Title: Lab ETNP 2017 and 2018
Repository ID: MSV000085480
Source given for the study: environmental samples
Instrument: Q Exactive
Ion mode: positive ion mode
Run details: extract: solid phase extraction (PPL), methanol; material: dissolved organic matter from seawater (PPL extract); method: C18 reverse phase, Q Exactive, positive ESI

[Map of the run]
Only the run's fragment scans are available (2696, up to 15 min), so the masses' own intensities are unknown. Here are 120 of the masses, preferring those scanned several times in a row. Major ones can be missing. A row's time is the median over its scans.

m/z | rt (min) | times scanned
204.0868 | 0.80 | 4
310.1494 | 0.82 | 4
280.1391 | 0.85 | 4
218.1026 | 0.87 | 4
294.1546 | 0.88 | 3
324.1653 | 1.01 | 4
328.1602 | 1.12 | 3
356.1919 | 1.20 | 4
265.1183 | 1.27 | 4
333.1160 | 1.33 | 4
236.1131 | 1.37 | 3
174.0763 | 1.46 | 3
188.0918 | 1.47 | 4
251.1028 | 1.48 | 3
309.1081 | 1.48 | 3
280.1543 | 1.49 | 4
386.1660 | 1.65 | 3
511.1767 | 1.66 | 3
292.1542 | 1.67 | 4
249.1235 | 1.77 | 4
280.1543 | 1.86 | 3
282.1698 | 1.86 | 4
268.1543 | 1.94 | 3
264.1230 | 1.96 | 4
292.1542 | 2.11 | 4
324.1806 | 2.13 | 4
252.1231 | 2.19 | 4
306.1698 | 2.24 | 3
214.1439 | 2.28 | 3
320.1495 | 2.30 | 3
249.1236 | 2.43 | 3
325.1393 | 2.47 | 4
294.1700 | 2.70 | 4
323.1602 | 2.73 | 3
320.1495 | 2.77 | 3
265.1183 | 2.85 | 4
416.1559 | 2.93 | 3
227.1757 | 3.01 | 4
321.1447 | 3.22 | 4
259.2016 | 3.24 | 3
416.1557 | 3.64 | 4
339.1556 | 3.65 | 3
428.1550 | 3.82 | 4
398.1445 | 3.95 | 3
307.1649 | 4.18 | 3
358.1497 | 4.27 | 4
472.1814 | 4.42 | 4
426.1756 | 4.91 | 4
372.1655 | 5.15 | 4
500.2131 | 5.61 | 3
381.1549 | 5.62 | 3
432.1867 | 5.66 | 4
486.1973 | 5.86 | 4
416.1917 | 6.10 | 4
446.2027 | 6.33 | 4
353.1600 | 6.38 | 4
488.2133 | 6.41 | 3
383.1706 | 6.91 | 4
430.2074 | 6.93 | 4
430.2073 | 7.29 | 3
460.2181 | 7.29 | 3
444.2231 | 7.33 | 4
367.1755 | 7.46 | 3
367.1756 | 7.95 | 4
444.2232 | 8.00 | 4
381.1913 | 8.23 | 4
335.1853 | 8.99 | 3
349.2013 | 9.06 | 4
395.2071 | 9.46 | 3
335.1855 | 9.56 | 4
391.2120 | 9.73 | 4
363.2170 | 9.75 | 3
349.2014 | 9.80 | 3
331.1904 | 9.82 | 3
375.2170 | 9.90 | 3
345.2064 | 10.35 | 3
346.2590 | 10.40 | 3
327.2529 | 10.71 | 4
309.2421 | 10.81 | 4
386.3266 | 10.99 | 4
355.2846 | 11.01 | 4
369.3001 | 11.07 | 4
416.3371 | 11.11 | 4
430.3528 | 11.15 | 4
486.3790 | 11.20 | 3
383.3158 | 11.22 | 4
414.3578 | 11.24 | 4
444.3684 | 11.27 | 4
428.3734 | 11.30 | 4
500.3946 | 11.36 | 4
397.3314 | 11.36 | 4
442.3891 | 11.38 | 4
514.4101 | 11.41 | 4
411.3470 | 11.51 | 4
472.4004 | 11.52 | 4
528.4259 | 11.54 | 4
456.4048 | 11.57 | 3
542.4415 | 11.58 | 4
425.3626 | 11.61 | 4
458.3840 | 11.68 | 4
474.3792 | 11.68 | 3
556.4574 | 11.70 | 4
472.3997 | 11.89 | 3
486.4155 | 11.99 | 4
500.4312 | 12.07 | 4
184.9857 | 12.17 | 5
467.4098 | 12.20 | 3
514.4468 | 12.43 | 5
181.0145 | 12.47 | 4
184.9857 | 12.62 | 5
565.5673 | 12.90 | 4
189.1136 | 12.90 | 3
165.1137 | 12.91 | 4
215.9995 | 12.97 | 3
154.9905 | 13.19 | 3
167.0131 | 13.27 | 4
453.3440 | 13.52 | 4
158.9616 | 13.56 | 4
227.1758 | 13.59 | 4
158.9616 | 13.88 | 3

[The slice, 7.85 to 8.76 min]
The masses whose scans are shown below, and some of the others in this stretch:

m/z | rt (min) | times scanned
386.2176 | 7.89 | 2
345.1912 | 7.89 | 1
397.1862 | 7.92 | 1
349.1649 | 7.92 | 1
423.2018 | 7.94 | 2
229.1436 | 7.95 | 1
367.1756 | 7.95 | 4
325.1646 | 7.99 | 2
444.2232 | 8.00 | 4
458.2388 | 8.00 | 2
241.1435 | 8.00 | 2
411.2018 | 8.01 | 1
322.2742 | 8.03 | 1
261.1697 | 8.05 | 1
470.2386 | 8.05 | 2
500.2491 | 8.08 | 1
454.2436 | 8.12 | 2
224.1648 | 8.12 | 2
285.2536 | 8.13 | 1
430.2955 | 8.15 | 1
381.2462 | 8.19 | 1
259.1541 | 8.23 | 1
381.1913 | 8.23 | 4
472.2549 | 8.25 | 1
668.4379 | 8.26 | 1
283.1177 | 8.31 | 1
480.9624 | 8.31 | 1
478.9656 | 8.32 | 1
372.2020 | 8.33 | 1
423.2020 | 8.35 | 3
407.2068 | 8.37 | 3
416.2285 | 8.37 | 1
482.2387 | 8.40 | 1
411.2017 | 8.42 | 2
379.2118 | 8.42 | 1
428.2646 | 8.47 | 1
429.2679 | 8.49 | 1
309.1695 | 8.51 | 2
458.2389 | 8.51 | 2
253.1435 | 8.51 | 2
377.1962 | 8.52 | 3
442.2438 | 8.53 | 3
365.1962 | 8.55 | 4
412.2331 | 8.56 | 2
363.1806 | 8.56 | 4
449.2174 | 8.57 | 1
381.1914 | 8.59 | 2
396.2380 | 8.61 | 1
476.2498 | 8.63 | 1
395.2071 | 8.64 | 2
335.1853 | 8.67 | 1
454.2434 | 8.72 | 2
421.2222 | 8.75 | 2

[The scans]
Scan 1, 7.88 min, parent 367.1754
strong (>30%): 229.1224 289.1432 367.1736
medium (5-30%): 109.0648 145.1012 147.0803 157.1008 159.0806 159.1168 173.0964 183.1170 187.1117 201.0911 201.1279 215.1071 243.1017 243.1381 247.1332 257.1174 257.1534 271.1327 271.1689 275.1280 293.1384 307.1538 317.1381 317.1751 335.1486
The ion is C19H27O7+.
Peak formulas, by exact mass:
- 109.0648 C7H9O+
- 145.1012 C11H13+
- 147.0803 C10H11O+
- 157.1008 C12H13+
- 159.0806 C11H11O+
- 159.1168 C12H15+
- 173.0964 C12H13O+ (C7H14O6 lost)
- 183.1170 C14H15+ (C5H12O7 lost)
- 187.1117 C13H15O+ (C6H12O6 lost)
- 201.0911 C13H13O2+ (C6H14O5 lost)
- 201.1279 C14H17O+ (C5H10O6 lost)
- 215.1071 C14H15O2+ (C5H12O5 lost)
- 229.1224 C15H17O2+ (C4H10O5 lost)
- 243.1381 C16H19O2+ (C3H8O5 lost)
- 247.1332 C15H19O3+ (C4H8O4 lost)
- 257.1174 C16H17O3+
- 257.1534 C17H21O2+ (C2H6O5 lost)
- 271.1327 C17H19O3+
- 271.1689 C18H23O2+ (CH4O5 lost)
- 275.1280 C16H19O4+ (C3H8O3 lost)
- 289.1432 C17H21O4+ (C2H6O3 lost)
- 293.1384 C16H21O5+ (C3H6O2 lost)
- 307.1538 C17H23O5+ (C2H4O2 lost)
- 317.1381 C18H21O5+
- 335.1486 C18H23O6+ (CH4O lost)
- 367.1736 precursor

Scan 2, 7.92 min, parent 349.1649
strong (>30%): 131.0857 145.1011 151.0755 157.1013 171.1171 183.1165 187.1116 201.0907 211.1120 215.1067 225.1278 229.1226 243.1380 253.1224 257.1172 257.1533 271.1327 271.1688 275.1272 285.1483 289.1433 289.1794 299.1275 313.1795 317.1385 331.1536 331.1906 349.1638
The ion is C19H25O6+.
Peak formulas, by exact mass:
- 131.0857 C10H11+
- 145.1011 C11H13+
- 151.0755 C9H11O2+ (C10H14O4 lost)
- 157.1013 C12H13+ (C7H12O6 lost)
- 171.1171 C13H15+ (C6H10O6 lost)
- 183.1165 C14H15+ (C5H10O6 lost)
- 187.1116 C13H15O+ (C6H10O5 lost)
- 201.0907 C13H13O2+ (C6H12O4 lost)
- 211.1120 C15H15O+ (C4H10O5 lost)
- 215.1067 C14H15O2+ (C5H10O4 lost)
- 225.1278 C16H17O+ (C3H8O5 lost)
- 229.1226 C15H17O2+ (C4H8O4 lost)
- 243.1380 C16H19O2+ (C3H6O4 lost)
- 253.1224 C17H17O2+
- 257.1172 C16H17O3+ (C3H8O3 lost)
- 257.1533 C17H21O2+ (C2H4O4 lost)
- 271.1327 C17H19O3+ (C2H6O3 lost)
- 271.1688 C18H23O2+ (CH2O4 lost)
- 275.1272 C16H19O4+ (C3H6O2 lost)
- 285.1483 C18H21O3+ (CH2O2 + H2O lost)
- 289.1433 C17H21O4+ (C2H4O2 lost)
- 299.1275 C18H19O4+
- 317.1385 C18H21O5+ (CH4O lost)
- 331.1536 C19H23O5+ (H2O lost)
- 349.1638 precursor

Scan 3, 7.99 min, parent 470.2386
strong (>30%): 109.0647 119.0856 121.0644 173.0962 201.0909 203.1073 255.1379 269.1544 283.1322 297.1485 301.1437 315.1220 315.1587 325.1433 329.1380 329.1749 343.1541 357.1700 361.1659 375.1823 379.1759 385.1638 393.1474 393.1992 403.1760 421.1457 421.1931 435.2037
The ion is C23H36NO9+. This scan alone may not settle the call.
Peak formulas, by exact mass:
- 109.0647 C7H9O+
- 119.0856 C9H11+
- 121.0644 C8H9O+
- 173.0962 C12H13O+
- 201.0909 C13H13O2+
- 203.1073 C13H15O2+
- 255.1379 C17H19O2+
- 325.1433 C20H21O4+
- 329.1749 C20H25O4+
- 343.1541 C20H23O5+
- 357.1700 C21H25O5+
- 361.1659 C20H25O6+
- 379.1759 C20H27O7+ (C3H9NO2 lost)
- 385.1638 C22H25O6+
- 403.1760 C22H27O7+

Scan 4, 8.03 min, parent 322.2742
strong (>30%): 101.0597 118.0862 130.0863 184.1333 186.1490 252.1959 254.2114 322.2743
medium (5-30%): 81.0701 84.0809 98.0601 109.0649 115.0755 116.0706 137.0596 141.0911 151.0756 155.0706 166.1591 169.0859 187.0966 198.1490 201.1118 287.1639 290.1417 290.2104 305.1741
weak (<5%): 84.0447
Ion C20H36NO2+, likely [M+H]+ of C20H35NO2; structure open.
Peak formulas, by exact mass:
- 81.0701 C6H9+
- 84.0447 C4H6NO+
- 84.0809 C5H10N+
- 98.0601 C5H8NO+
- 101.0597 C5H9O2+
- 109.0649 C7H9O+
- 115.0755 C6H11O2+
- 116.0706 C5H10NO2+
- 118.0862 C5H12NO2+
- 130.0863 C6H12NO2+ (C14H24 lost)
- 137.0596 C8H9O2+ (C12H27N lost)
- 141.0911 C8H13O2+ (C12H23N lost)
- 151.0756 C9H11O2+ (C11H25N lost)
- 166.1591 C11H20N+ (C9H16O2 lost)
- 184.1333 C10H18NO2+ (C10H18 lost)
- 186.1490 C10H20NO2+ (C10H16 lost)
- 198.1490 C11H20NO2+ (C9H16 lost)
- 252.1959 C15H26NO2+ (C5H10 lost)
- 254.2114 C15H28NO2+ (C5H8 lost)
- 322.2743 precursor

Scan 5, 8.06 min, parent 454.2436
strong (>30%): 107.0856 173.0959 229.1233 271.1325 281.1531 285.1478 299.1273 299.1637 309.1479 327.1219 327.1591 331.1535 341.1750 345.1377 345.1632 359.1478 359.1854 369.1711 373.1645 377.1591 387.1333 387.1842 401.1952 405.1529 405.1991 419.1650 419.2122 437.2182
Ion C23H36NO8+, likely [M+NH4]+ of C23H32O8; structure open.

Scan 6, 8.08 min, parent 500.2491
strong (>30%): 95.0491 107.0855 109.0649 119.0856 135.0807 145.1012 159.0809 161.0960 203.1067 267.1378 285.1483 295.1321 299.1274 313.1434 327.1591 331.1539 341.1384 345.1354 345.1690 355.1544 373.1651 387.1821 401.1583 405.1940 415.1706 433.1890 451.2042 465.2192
Ion C24H38NO10+, likely [M+NH4]+ of C24H34O10; structure open.
Peak formulas, by exact mass:
- 95.0491 C6H7O+
- 107.0855 C8H11+
- 109.0649 C7H9O+
- 119.0856 C9H11+
- 135.0807 C9H11O+
- 145.1012 C11H13+
- 159.0809 C11H11O+
- 161.0960 C11H13O+
- 203.1067 C13H15O2+
- 267.1378 C18H19O2+
- 355.1544 C21H23O5+
- 373.1651 C21H25O6+
- 401.1583 C22H25O7+

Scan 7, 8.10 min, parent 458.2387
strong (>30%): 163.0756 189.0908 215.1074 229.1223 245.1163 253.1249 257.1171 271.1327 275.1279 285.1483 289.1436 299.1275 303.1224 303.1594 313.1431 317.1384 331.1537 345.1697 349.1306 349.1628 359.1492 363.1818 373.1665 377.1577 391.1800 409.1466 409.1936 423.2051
The ion is C22H36NO9+.

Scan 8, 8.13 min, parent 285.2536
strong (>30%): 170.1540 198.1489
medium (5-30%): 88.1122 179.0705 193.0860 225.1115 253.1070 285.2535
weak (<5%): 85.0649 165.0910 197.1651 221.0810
Ion C16H33N2O2+, likely [M+H]+ of C16H32N2O2; structure open.
Peak formulas, by exact mass:
- 85.0649 C5H9O+
- 88.1122 C5H14N+ (C11H19NO2 lost)
- 170.1540 C10H20NO+ (C6H13NO lost)
- 197.1651 C11H21N2O+ (C5H12O lost)
- 198.1489 C11H20NO2+ (C5H13N lost)
- 285.2535 precursor

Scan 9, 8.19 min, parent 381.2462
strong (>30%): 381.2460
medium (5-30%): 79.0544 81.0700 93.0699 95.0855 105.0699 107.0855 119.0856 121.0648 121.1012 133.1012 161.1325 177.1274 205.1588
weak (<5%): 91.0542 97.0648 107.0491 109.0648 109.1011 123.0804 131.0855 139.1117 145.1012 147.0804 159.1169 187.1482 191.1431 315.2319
Low-mass fragments fit 161.1325 C12H17+, 159.1169 C12H15+, 145.1012 C11H13+, 139.1117 C9H15O+, 133.1012 C10H13+, 131.0855 C10H11+, 123.0804 C8H11O+, 121.1012 C9H13+, 121.0648 C8H9O+, 119.0856 C9H11+, 109.1011 C8H13+, 109.0648 C7H9O+, 107.0855 C8H11+, 107.0491 C7H7O+, 105.0699 C8H9+, 97.0648 C6H9O+, 95.0855 C7H11+, 93.0699 C7H9+, 91.0542 C7H7+, 81.0700 C6H9+, 79.0544 C6H7+. Commonly read as 91.0542 (benzyl or tropylium), though other structures fit. Ranked ion formulas (unconfirmed): C22H37O3S+, score 0.48.

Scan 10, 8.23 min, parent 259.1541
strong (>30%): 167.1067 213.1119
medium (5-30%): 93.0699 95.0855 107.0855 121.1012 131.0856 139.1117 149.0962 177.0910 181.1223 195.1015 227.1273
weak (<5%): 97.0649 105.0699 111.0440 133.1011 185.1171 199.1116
[M+H]+ of C13H22O5; a weak lead is dimethyl 4-oxoundecanedioate, COC(=O)CCCCCCC(=O)CCC(=O)OC or something close to it.
Peak formulas, by exact mass:
- 93.0699 C7H9+ (C6H14O5 lost)
- 95.0855 C7H11+ (C6H12O5 lost)
- 107.0855 C8H11+ (C5H12O5 lost)
- 111.0440 C6H7O2+ (C7H16O3 lost)
- 121.1012 C9H13+ (C4H10O5 lost)
- 131.0856 C10H11+
- 133.1011 C10H13+
- 139.1117 C9H15O+ (C4H8O4 lost)
- 149.0962 C10H13O+
- 167.1067 C10H15O2+ (C3H8O3 lost)
- 177.0910 C11H13O2+
- 181.1223 C11H17O2+ (C2H6O3 lost)
- 195.1015 C11H15O3+
- 213.1119 C11H17O4+ (C2H6O lost)
- 227.1273 C12H19O4+ (CH4O lost)
Ranked candidates for C13H22O5 [M+H]+:
- dimethyl 4-oxoundecanedioate, COC(=O)CCCCCCC(=O)CCC(=O)OC (14%)
- none of these (86%)

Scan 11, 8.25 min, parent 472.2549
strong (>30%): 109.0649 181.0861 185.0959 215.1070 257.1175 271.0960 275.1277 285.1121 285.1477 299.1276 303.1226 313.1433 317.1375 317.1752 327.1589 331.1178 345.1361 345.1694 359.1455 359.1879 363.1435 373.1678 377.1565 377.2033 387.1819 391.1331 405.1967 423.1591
Tentative composition C23H38NO9+. Another ion of the same compound would help confirm this.

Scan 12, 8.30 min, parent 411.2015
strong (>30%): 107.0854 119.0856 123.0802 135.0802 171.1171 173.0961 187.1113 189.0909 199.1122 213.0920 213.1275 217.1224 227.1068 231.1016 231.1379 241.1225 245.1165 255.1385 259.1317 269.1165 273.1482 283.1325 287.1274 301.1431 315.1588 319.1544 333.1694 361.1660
Ion C21H31O8+, likely [M+H]+ of C21H30O8; structure open.
Peak formulas, by exact mass:
- 107.0854 C8H11+
- 119.0856 C9H11+
- 123.0802 C8H11O+
- 135.0802 C9H11O+
- 171.1171 C13H15+
- 173.0961 C12H13O+
- 187.1113 C13H15O+
- 189.0909 C12H13O2+
- 199.1122 C14H15O+
- 213.0920 C14H13O2+
- 213.1275 C15H17O+ (C6H14O7 lost)
- 217.1224 C14H17O2+ (C7H14O6 lost)
- 231.1016 C14H15O3+ (C7H16O5 lost)
- 231.1379 C15H19O2+ (C6H12O6 lost)
- 245.1165 C15H17O3+ (C6H14O5 lost)
- 273.1482 C17H21O3+ (C4H10O5 lost)
- 283.1325 C18H19O3+
- 301.1431 C18H21O4+
- 315.1588 C19H23O4+
- 319.1544 C18H23O5+ (C3H8O3 lost)
- 333.1694 C19H25O5+ (C2H6O3 lost)
- 361.1660 C20H25O6+

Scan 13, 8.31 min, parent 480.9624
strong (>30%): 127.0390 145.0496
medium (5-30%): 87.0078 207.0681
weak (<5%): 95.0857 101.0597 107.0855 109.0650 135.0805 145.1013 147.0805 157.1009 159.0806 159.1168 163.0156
Low-mass fragments fit 145.0496 C6H9O4+, 127.0390 C6H7O3+, 87.0078 C3H3O3+.

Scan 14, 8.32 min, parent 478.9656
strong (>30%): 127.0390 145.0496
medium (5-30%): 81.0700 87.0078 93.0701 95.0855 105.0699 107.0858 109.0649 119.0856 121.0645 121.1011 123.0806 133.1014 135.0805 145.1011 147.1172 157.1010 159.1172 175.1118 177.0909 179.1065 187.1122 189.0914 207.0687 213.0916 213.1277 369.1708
Low-mass fragments fit 159.1172 C12H15+, 157.1010 C12H13+, 147.1172 C11H15+, 145.1011 C11H13+, 145.0496 C6H9O4+, 135.0805 C9H11O+, 133.1014 C10H13+, 127.0390 C6H7O3+, 123.0806 C8H11O+, 121.1011 C9H13+, 121.0645 C8H9O+, 119.0856 C9H11+, 109.0649 C7H9O+, 107.0858 C8H11+, 105.0699 C8H9+, 95.0855 C7H11+, 93.0701 C7H9+, 87.0078 C3H3O3+, 81.0700 C6H9+.

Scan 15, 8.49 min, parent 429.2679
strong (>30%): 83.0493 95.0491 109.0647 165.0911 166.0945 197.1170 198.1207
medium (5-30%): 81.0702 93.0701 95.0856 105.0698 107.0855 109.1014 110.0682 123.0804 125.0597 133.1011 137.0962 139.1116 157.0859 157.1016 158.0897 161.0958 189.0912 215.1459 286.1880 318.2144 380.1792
Low-mass fragments fit 157.1016 C12H13+, 157.0859 C8H13O3+, 139.1116 C9H15O+, 137.0962 C9H13O+, 133.1011 C10H13+, 125.0597 C7H9O2+, 123.0804 C8H11O+, 109.1014 C8H13+, 109.0647 C7H9O+, 107.0855 C8H11+, 105.0698 C8H9+, 95.0856 C7H11+, 95.0491 C6H7O+, 93.0701 C7H9+, 83.0493 C5H7O+, 81.0702 C6H9+.

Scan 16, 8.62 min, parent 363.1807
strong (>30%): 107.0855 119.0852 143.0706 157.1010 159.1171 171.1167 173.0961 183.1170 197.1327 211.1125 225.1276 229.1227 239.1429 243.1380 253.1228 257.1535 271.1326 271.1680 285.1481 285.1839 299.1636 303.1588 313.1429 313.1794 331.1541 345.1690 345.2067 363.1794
The ion is C20H27O6+.
Peak formulas, by exact mass:
- 107.0855 C8H11+
- 119.0852 C9H11+
- 143.0706 C7H11O3+
- 157.1010 C12H13+
- 159.1171 C12H15+
- 171.1167 C13H15+ (C7H12O6 lost)
- 173.0961 C12H13O+ (C8H14O5 lost)
- 183.1170 C14H15+ (C6H12O6 lost)
- 197.1327 C15H17+ (C5H10O6 lost)
- 211.1125 C15H15O+ (C5H12O5 lost)
- 225.1276 C16H17O+ (C4H10O5 lost)
- 229.1227 C15H17O2+ (C5H10O4 lost)
- 239.1429 C17H19O+ (C3H8O5 lost)
- 243.1380 C16H19O2+ (C4H8O4 lost)
- 253.1228 C17H17O2+
- 257.1535 C17H21O2+ (C3H6O4 lost)
- 271.1326 C17H19O3+ (C3H8O3 lost)
- 285.1481 C18H21O3+ (C2H6O3 lost)
- 285.1839 C19H25O2+ (CH2O4 lost)
- 299.1636 C19H23O3+ (CH2O2 + H2O lost)
- 303.1588 C18H23O4+ (C2H4O2 lost)
- 313.1429 C19H21O4+
- 331.1541 C19H23O5+ (CH4O lost)
- 345.1690 C20H25O5+ (H2O lost)
- 363.1794 precursor

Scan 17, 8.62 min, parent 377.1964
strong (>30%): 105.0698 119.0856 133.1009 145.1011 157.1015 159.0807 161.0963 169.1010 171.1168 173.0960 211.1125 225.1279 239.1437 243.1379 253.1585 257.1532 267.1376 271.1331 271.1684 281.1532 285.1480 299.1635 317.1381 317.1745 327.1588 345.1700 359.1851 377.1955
The ion is C21H29O6+.
Peak formulas, by exact mass:
- 105.0698 C8H9+
- 119.0856 C9H11+
- 133.1009 C10H13+
- 145.1011 C11H13+
- 157.1015 C12H13+
- 159.0807 C11H11O+
- 161.0963 C11H13O+
- 169.1010 C13H13+
- 171.1168 C13H15+
- 173.0960 C12H13O+
- 211.1125 C15H15O+ (C6H14O5 lost)
- 225.1279 C16H17O+ (C5H12O5 lost)
- 239.1437 C17H19O+ (C4H10O5 lost)
- 243.1379 C16H19O2+ (C5H10O4 lost)
- 253.1585 C18H21O+ (C3H8O5 lost)
- 257.1532 C17H21O2+ (C4H8O4 lost)
- 267.1376 C18H19O2+
- 271.1331 C17H19O3+ (C4H10O3 lost)
- 271.1684 C18H23O2+ (C3H6O4 lost)
- 281.1532 C19H21O2+
- 285.1480 C18H21O3+ (C3H8O3 lost)
- 299.1635 C19H23O3+ (C2H6O3 lost)
- 317.1381 C18H21O5+ (C3H8O lost)
- 317.1745 C19H25O4+ (C2H4O2 lost)
- 327.1588 C20H23O4+
- 345.1700 C20H25O5+ (CH4O lost)
- 359.1851 C21H27O5+ (H2O lost)
- 377.1955 precursor

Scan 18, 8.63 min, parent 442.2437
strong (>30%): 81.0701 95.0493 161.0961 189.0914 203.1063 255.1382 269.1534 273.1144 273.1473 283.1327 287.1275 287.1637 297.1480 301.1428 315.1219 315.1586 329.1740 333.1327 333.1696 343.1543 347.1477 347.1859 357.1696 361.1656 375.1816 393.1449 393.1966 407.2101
Ion C22H36NO8+, likely [M+NH4]+ of C22H32O8; structure open.
Peak formulas, by exact mass:
- 81.0701 C6H9+
- 95.0493 C6H7O+
- 161.0961 C11H13O+
- 189.0914 C12H13O2+
- 203.1063 C13H15O2+
- 297.1480 C19H21O3+
- 315.1586 C19H23O4+
- 329.1740 C20H25O4+
- 333.1696 C19H25O5+
- 343.1543 C20H23O5+
- 347.1477 C19H23O6+
- 347.1859 C20H27O5+
- 357.1696 C21H25O5+
- 361.1656 C20H25O6+
- 375.1816 C21H27O6+

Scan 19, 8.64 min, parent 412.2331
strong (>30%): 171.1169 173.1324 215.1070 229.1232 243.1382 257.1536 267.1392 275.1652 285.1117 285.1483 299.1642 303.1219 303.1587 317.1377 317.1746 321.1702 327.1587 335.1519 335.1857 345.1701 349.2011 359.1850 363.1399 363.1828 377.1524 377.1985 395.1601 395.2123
Ion C21H34NO7+, likely [M+NH4]+ of C21H30O7; structure open.
Peak formulas, by exact mass:
- 171.1169 C13H15+
- 173.1324 C13H17+
- 215.1070 C14H15O2+
- 275.1652 C17H23O3+ (C4H11NO4 lost)
- 285.1483 C18H21O3+
- 299.1642 C19H23O3+
- 303.1587 C18H23O4+
- 317.1377 C18H21O5+
- 317.1746 C19H25O4+
- 321.1702 C18H25O5+ (C3H9NO2 lost)
- 327.1587 C20H23O4+
- 335.1857 C19H27O5+ (C2H7NO2 lost)
- 345.1701 C20H25O5+
- 349.2011 C20H29O5+ (CH5NO2 lost)
- 359.1850 C21H27O5+ (2 H2O + NH3 lost)

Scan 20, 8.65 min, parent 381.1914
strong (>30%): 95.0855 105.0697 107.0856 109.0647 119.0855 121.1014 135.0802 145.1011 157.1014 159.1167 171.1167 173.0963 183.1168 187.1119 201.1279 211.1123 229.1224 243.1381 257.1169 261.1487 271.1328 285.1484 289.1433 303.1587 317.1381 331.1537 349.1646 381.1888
Ion C20H29O7+, likely [M+H]+ of C20H28O7; structure open.
Peak formulas, by exact mass:
- 95.0855 C7H11+
- 105.0697 C8H9+
- 107.0856 C8H11+
- 109.0647 C7H9O+
- 119.0855 C9H11+
- 121.1014 C9H13+
- 135.0802 C9H11O+
- 145.1011 C11H13+
- 157.1014 C12H13+
- 159.1167 C12H15+
- 171.1167 C13H15+
- 173.0963 C12H13O+
- 183.1168 C14H15+ (C6H14O7 lost)
- 187.1119 C13H15O+ (C7H14O6 lost)
- 201.1279 C14H17O+ (C6H12O6 lost)
- 229.1224 C15H17O2+ (C5H12O5 lost)
- 243.1381 C16H19O2+ (C4H10O5 lost)
- 261.1487 C16H21O3+ (C4H8O4 lost)
- 271.1328 C17H19O3+
- 285.1484 C18H21O3+
- 289.1433 C17H21O4+ (C3H8O3 lost)
- 303.1587 C18H23O4+ (C2H6O3 lost)
- 317.1381 C18H21O5+
- 331.1537 C19H23O5+
- 349.1646 C19H25O6+ (CH4O lost)
- 381.1888 precursor

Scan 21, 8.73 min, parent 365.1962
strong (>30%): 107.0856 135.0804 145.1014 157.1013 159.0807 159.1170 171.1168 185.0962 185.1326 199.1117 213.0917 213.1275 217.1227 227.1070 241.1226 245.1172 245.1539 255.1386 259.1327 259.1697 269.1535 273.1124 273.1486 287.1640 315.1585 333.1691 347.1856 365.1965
The ion is C20H29O6+.
Peak formulas, by exact mass:
- 107.0856 C8H11+
- 135.0804 C9H11O+
- 145.1014 C11H13+
- 157.1013 C12H13+
- 159.0807 C11H11O+
- 159.1170 C12H15+
- 171.1168 C13H15+ (C7H14O6 lost)
- 185.0962 C13H13O+ (C7H16O5 lost)
- 185.1326 C14H17+ (C6H12O6 lost)
- 199.1117 C14H15O+ (C6H14O5 lost)
- 213.1275 C15H17O+ (C5H12O5 lost)
- 217.1227 C14H17O2+ (C6H12O4 lost)
- 245.1172 C15H17O3+ (C5H12O3 lost)
- 245.1539 C16H21O2+ (C4H8O4 lost)
- 255.1386 C17H19O2+
- 259.1327 C16H19O3+ (C4H10O3 lost)
- 259.1697 C17H23O2+ (C3H6O4 lost)
- 269.1535 C18H21O2+
- 273.1486 C17H21O3+ (C3H8O3 lost)
- 287.1640 C18H23O3+ (C2H6O3 lost)
- 315.1585 C19H23O4+
- 333.1691 C19H25O5+ (CH4O lost)
- 347.1856 C20H27O5+ (H2O lost)
- 365.1965 precursor

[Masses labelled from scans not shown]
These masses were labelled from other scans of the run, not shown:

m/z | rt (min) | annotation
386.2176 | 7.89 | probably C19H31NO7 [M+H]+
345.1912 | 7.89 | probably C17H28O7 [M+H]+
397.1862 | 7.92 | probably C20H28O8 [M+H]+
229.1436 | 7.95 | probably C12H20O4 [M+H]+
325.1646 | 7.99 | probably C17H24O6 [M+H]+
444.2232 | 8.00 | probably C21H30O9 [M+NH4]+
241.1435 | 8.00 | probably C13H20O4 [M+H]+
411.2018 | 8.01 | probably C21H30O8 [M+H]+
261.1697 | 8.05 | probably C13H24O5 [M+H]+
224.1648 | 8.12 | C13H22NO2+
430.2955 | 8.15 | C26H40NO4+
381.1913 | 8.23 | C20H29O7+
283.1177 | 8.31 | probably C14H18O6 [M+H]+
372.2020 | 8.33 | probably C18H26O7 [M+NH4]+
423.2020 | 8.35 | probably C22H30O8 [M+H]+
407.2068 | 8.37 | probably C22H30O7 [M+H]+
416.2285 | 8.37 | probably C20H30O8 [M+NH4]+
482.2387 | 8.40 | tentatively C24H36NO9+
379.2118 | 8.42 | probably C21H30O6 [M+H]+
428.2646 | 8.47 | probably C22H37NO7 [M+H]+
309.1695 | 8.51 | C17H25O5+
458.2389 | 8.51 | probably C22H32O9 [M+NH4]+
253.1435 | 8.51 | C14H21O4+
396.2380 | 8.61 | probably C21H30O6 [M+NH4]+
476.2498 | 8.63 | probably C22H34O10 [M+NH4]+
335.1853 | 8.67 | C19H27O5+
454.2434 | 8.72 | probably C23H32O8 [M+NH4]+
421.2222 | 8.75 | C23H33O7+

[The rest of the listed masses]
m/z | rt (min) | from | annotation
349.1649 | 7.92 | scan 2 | C19H25O6+
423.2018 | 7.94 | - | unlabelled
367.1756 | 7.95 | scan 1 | C19H27O7+
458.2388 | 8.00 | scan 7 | probably C22H36NO9+
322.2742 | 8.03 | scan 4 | probably C20H35NO2 [M+H]+
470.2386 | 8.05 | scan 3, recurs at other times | probably C23H36NO9+ (perhaps background, or a peak's tail)
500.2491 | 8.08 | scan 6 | probably C24H34O10 [M+NH4]+
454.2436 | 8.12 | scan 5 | probably C23H32O8 [M+NH4]+
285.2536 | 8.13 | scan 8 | probably C16H32N2O2 [M+H]+
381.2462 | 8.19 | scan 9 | unlabelled
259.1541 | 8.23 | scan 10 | tentatively dimethyl 4-oxoundecanedioate or an isomer, C13H22O5 [M+H]+
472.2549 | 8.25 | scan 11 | tentatively C23H38NO9+
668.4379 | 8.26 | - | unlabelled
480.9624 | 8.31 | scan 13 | unlabelled
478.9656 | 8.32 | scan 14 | unlabelled
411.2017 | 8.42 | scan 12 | probably C21H30O8 [M+H]+
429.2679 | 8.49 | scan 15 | unlabelled
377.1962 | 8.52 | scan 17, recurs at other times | C21H29O6+ (perhaps background, or a peak's tail)
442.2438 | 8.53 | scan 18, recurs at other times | probably C22H32O8 [M+NH4]+ (perhaps background, or a peak's tail)
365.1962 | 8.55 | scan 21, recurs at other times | C20H29O6+ (perhaps background, or a peak's tail)
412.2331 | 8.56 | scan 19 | probably C21H30O7 [M+NH4]+
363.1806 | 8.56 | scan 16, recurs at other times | C20H27O6+ (perhaps background, or a peak's tail)
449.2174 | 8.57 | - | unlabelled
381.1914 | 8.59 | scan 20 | probably C20H28O7 [M+H]+
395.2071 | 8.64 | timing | probably [M+H]+ of the molecule that gives 412.2331 (C21H30O7)

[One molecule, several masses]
- At 8.56 min, 2 masses probably come from one molecule, C21H30O7: 412.2331 [M+NH4]+ and 395.2071 [M+H]+.